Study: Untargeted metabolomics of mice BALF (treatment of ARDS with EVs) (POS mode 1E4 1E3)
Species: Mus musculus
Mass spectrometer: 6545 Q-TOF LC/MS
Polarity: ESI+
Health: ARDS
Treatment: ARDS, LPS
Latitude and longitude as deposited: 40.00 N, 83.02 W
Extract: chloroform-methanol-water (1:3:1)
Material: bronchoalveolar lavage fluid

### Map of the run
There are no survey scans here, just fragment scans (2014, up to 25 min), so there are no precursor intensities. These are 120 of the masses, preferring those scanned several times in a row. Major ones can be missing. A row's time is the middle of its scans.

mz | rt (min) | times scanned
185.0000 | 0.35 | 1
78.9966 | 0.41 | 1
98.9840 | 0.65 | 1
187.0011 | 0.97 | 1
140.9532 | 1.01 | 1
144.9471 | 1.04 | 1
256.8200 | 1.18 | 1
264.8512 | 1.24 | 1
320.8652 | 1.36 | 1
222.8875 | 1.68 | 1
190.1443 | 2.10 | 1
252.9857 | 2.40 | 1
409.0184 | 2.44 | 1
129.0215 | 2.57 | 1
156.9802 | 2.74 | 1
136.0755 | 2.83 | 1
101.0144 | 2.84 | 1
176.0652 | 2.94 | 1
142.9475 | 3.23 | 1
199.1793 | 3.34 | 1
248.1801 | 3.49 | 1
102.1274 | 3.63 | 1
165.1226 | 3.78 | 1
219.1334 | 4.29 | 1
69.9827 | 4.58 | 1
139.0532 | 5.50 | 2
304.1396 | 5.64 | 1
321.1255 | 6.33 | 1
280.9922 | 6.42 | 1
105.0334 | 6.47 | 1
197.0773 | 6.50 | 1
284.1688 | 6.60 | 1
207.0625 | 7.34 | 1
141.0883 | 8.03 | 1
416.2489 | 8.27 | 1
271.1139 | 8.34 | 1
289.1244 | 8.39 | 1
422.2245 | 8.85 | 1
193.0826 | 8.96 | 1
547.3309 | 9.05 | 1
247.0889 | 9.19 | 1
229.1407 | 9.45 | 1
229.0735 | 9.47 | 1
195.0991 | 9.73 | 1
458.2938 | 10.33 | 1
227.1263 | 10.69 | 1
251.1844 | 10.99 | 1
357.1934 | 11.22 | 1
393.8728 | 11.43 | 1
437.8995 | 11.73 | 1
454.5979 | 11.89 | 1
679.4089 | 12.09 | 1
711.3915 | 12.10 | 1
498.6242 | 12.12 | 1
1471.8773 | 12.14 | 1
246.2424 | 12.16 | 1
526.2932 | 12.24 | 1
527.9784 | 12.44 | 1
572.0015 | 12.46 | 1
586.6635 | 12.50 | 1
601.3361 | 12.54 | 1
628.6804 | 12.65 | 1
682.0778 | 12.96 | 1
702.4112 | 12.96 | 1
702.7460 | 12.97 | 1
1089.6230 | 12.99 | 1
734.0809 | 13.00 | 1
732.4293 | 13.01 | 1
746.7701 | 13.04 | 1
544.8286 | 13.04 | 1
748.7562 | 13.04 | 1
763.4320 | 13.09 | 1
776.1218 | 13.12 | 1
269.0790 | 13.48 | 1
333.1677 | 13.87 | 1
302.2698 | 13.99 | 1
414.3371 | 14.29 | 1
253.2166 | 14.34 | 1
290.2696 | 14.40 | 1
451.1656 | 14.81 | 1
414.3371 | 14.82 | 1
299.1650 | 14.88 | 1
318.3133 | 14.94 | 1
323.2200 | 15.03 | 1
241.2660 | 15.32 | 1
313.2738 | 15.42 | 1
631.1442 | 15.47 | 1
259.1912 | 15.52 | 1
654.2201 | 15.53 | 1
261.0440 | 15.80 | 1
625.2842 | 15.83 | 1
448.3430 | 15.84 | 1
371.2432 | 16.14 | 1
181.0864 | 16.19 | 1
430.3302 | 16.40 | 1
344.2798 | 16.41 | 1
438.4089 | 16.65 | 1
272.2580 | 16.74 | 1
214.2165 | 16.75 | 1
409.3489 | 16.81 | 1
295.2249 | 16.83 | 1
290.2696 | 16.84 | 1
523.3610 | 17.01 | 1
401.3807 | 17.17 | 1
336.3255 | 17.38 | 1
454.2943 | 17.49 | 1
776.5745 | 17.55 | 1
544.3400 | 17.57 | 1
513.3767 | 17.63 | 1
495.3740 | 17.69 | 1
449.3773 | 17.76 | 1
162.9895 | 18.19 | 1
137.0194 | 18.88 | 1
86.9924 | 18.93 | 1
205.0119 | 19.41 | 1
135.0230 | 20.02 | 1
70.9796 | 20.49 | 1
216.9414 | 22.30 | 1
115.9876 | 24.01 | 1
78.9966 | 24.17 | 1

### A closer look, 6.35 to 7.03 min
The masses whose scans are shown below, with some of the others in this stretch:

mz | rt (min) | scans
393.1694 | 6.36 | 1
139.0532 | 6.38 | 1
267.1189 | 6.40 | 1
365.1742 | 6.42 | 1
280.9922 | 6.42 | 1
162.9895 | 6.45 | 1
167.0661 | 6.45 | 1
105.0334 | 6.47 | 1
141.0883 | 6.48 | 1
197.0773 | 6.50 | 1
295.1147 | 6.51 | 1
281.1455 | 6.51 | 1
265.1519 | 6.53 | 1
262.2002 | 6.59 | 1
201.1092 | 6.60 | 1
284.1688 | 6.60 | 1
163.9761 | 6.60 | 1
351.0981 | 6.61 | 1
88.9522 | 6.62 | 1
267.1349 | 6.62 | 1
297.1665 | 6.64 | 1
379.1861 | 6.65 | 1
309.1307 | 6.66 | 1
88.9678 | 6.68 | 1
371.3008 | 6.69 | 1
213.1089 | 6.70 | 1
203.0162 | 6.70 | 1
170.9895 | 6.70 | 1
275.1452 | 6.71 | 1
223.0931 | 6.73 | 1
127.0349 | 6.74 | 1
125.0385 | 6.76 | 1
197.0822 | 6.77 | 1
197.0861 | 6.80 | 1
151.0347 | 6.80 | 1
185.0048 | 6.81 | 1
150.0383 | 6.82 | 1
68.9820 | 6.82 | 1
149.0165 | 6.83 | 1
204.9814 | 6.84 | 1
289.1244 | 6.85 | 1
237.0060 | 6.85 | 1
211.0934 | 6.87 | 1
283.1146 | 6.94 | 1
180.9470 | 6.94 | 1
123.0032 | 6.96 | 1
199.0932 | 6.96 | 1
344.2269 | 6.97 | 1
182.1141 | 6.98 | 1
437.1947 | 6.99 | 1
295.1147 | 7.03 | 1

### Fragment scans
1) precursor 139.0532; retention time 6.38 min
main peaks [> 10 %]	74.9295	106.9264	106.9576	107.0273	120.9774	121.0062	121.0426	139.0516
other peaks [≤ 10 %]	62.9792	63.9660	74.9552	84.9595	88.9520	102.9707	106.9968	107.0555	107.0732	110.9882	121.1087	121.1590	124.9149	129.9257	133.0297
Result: Mass differences fit H2O to 121.0426, CH4O to 107.0273. No confident formula. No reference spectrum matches.

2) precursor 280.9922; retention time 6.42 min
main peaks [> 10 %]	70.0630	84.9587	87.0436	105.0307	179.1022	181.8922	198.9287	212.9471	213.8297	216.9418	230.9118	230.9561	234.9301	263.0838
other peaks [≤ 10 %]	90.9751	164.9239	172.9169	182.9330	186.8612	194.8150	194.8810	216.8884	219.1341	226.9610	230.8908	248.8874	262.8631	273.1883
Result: Reads as inorganic or metal-containing ion. This scan alone may not settle the call. (p = 0.71)

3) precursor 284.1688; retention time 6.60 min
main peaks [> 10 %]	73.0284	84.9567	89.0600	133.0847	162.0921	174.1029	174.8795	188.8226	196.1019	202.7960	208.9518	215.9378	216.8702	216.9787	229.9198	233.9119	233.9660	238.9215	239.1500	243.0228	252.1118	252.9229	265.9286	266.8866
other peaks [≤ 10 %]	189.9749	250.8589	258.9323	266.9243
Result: The ion is C11H26NO7+. This scan alone may not settle the call. Much of the strong signal is not assigned to this ion.

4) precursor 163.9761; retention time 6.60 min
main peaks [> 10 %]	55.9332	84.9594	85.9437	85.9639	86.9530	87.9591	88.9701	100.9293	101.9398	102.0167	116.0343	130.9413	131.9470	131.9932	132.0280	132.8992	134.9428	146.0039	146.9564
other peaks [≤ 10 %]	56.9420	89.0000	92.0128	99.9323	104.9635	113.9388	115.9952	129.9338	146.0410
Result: Reads as inorganic or metal-containing ion. (p = 0.80)

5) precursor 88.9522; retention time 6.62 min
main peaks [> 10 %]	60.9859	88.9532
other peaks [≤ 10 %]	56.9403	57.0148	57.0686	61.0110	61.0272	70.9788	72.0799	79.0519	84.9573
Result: Reads as inorganic or metal-containing ion. (p = 0.80)

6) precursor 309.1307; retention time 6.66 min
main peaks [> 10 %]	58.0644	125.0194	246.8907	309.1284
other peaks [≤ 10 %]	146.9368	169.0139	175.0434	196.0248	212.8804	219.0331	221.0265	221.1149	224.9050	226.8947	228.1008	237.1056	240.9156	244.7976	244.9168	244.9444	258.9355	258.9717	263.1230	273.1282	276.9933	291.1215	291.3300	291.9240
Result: Mass differences fit H2O to 291.1215, CH2O2 to 263.1230. No confident formula. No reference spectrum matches.

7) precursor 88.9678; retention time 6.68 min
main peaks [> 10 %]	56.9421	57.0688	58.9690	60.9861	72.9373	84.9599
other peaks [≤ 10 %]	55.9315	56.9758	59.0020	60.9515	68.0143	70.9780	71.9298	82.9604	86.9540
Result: Reads as inorganic or metal-containing ion. (p = 0.80)

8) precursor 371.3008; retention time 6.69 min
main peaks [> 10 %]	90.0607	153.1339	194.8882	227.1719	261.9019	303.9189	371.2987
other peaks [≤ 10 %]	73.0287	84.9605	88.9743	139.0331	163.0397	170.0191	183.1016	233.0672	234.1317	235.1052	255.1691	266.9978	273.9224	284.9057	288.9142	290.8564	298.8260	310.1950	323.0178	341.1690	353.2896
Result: Mass differences fit H2O to 353.2896. No confident formula. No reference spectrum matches.

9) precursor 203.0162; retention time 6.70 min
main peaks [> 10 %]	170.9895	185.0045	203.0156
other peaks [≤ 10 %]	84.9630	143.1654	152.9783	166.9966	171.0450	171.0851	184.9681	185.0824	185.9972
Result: Ion C5H8NaO7+, likely [M+Na]+ of C5H8O7; structure open. (p = 0.96).
Assigned peaks: 170.9895 C4H4NaO6+ (loss of CH4O) | 185.0045 C5H6NaO6+ (loss of H2O) | 203.0156 precursor
Structure candidates for C5H8O7 [M+Na]+, most likely first: COC(O)(C(=O)O)C(O)C(=O)O (in silico) (0.13) | COC(=O)C(O)C(O)(O)C(=O)O (in silico) (0.06) | none of these (0.81)

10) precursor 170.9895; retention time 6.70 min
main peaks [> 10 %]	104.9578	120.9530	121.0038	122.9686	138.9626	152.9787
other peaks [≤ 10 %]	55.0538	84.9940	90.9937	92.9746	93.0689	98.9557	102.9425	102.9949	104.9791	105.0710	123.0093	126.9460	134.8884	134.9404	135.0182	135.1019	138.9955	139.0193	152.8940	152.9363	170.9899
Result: Ion formula probably C4H4NaO6+. May be an in-source fragment. (p = 0.89).
Assigned peaks: 122.9686 C3NaO4+ (loss of CH4O2) | 138.9626 C3NaO5+ (loss of CH4O) | 152.9787 C4H2NaO5+ (loss of H2O) | 170.9899 precursor

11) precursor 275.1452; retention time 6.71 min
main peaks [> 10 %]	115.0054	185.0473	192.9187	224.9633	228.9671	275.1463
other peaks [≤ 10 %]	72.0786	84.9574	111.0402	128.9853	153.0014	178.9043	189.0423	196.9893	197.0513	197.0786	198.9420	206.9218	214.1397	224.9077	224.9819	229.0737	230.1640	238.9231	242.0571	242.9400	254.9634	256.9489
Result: No confident formula. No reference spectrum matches.

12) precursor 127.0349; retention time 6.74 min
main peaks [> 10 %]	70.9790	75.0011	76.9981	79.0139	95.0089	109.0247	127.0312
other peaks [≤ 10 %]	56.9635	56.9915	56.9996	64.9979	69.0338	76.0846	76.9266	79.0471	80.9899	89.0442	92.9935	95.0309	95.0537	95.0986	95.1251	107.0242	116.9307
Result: Likely magnesium adduct ion: MgC3H7N2O2+. (p = 0.71)

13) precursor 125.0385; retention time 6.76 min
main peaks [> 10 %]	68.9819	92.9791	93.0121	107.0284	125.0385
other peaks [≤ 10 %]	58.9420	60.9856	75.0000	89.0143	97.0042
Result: Likely aluminium adduct ion: AlC2H10O4+. (p = 0.79)

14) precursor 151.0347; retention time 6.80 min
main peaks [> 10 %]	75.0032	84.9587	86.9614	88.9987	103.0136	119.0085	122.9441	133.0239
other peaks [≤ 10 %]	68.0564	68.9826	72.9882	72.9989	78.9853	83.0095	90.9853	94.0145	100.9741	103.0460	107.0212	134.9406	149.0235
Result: Mass differences fit H2O to 133.0239, CH4O to 119.0085. Tentative formulas, best first: C3H7N2O5+ 0.49. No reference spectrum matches.

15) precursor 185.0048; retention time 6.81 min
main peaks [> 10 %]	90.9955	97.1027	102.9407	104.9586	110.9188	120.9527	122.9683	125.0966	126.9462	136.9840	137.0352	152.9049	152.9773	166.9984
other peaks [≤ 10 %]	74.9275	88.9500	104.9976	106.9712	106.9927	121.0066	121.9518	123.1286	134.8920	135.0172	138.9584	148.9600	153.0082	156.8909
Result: Reads as inorganic or metal-containing ion. (p = 0.80)

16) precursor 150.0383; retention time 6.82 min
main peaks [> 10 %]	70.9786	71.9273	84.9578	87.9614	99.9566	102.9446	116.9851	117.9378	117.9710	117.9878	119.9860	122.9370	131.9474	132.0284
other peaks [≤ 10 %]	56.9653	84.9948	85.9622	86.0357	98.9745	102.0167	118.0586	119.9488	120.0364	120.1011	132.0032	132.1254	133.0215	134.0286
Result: Mass differences fit H2O to 132.0284. No confident formula. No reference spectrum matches.

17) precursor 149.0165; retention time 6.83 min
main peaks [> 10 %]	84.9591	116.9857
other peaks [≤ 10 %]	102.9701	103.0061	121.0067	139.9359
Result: Reads as inorganic or metal-containing ion. This scan alone may not settle the call. (p = 0.51)

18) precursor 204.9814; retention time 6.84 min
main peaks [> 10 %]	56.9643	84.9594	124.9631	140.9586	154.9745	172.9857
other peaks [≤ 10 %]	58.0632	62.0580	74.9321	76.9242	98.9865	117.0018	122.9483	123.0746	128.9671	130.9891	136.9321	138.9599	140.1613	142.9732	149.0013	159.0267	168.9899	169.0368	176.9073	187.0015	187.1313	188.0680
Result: Reads as inorganic or metal-containing ion. (p = 0.80)

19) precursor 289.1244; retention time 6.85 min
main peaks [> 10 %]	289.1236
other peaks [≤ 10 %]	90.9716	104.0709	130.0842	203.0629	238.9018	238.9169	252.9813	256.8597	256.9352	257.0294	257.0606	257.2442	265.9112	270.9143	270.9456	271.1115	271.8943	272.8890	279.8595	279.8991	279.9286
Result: Mass differences fit H2O to 271.1115. No confident formula. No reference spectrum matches.

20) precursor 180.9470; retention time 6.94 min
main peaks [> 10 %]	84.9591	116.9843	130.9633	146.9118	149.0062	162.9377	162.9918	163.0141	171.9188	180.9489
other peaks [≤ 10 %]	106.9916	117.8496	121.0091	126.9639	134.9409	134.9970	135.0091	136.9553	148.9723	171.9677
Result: Reads as inorganic or metal-containing ion. (p = 0.80)

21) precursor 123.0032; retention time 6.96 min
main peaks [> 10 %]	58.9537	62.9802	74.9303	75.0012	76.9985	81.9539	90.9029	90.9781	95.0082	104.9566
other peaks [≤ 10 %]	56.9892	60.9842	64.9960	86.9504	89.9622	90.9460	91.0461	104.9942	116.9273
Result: Mass differences fit CO to 95.0082, CH4O to 90.9781, CH2O2 to 76.9985. No confident formula. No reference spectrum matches.

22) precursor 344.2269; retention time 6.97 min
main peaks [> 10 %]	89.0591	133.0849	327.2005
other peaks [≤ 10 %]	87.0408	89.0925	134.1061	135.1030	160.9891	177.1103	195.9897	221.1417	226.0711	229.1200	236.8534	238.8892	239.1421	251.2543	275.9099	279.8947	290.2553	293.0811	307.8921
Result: heptaethylene glycol, OCCOCCOCCOCCOCCOCCOCCO; C14H30O8, [M+NH4]+. No standard was run. (p = 0.94).
Assigned peaks: 89.0591 C4H9O2+ from *CCOCCO | 133.0849 C6H13O3+ from *CCOCCOCCO | 327.2005 C14H31O8+ (loss of NH3)
Structure candidates for C14H30O8 [M+NH4]+, most likely first: heptaethylene glycol, OCCOCCOCCOCCOCCOCCOCCO (0.94) | none of these (0.06)

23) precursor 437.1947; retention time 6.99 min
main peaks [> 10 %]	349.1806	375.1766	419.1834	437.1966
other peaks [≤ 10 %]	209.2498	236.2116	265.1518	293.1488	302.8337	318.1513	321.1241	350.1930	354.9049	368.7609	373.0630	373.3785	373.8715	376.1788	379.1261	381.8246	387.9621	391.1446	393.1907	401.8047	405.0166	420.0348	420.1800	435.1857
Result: Ion formula probably C27H25N4O2+. This scan alone may not settle the call. (p = 0.78).
Assigned peaks: 318.1513 C21H20NO2+ (loss of C6H5N3) | 321.1241 C24H17O+ (loss of C3H8N4O) | 391.1446 C26H19N2O2+ (loss of CH6N2) | 419.1834 C27H23N4O+ (loss of H2O) | 437.1966 precursor

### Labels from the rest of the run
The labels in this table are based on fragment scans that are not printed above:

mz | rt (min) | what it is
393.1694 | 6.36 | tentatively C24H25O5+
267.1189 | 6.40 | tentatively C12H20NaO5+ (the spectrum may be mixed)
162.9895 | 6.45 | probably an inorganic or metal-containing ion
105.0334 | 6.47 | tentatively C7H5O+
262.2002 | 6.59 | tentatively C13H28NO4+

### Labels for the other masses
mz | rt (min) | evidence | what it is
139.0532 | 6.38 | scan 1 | no label
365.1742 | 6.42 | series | probably an ethoxylated polymer, in a series with steps of C2H4O
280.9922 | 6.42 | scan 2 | probably an inorganic or metal-containing ion
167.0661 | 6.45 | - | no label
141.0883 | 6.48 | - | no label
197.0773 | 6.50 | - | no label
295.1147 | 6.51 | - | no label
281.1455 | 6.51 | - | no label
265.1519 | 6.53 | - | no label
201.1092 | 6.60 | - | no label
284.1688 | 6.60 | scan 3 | probably C11H26NO7+ (the spectrum may be mixed)
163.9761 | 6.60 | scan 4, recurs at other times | probably an inorganic or metal-containing ion (perhaps background, or a peak's tail)
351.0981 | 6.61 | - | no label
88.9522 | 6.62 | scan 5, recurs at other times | probably an inorganic or metal-containing ion (perhaps background, or a peak's tail)
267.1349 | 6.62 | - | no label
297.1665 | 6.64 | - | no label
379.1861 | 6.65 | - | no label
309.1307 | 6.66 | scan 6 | no label
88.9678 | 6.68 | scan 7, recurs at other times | probably an inorganic or metal-containing ion (perhaps background, or a peak's tail)
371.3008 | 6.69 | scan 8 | no label
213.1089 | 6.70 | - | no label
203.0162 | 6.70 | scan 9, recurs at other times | probably C5H8O7 [M+Na]+ (perhaps background, or a peak's tail)
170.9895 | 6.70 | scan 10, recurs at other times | tentatively C4H4NaO6+ (perhaps background, or a peak's tail)
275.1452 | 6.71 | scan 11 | no label
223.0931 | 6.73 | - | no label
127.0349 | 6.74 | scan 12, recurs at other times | probably a magnesium adduct ion (perhaps background, or a peak's tail)
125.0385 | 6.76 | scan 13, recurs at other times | probably an aluminium adduct ion (perhaps background, or a peak's tail)
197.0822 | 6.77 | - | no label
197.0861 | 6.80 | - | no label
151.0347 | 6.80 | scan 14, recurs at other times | no label (perhaps background, or a peak's tail)
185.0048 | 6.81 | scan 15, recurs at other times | probably an inorganic or metal-containing ion (perhaps background, or a peak's tail)
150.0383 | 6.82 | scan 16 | no label
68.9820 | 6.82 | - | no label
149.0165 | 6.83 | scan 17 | probably an inorganic or metal-containing ion
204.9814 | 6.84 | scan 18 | probably an inorganic or metal-containing ion
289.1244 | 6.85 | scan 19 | no label
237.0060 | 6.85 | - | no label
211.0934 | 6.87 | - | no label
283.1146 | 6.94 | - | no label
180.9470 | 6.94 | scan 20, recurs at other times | probably an inorganic or metal-containing ion (perhaps background, or a peak's tail)
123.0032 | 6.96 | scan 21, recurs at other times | no label (perhaps background, or a peak's tail)
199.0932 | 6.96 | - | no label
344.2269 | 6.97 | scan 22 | heptaethylene glycol, C14H30O8 [M+NH4]+, usually a lab contaminant
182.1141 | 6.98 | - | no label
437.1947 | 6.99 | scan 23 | tentatively C27H25N4O2+
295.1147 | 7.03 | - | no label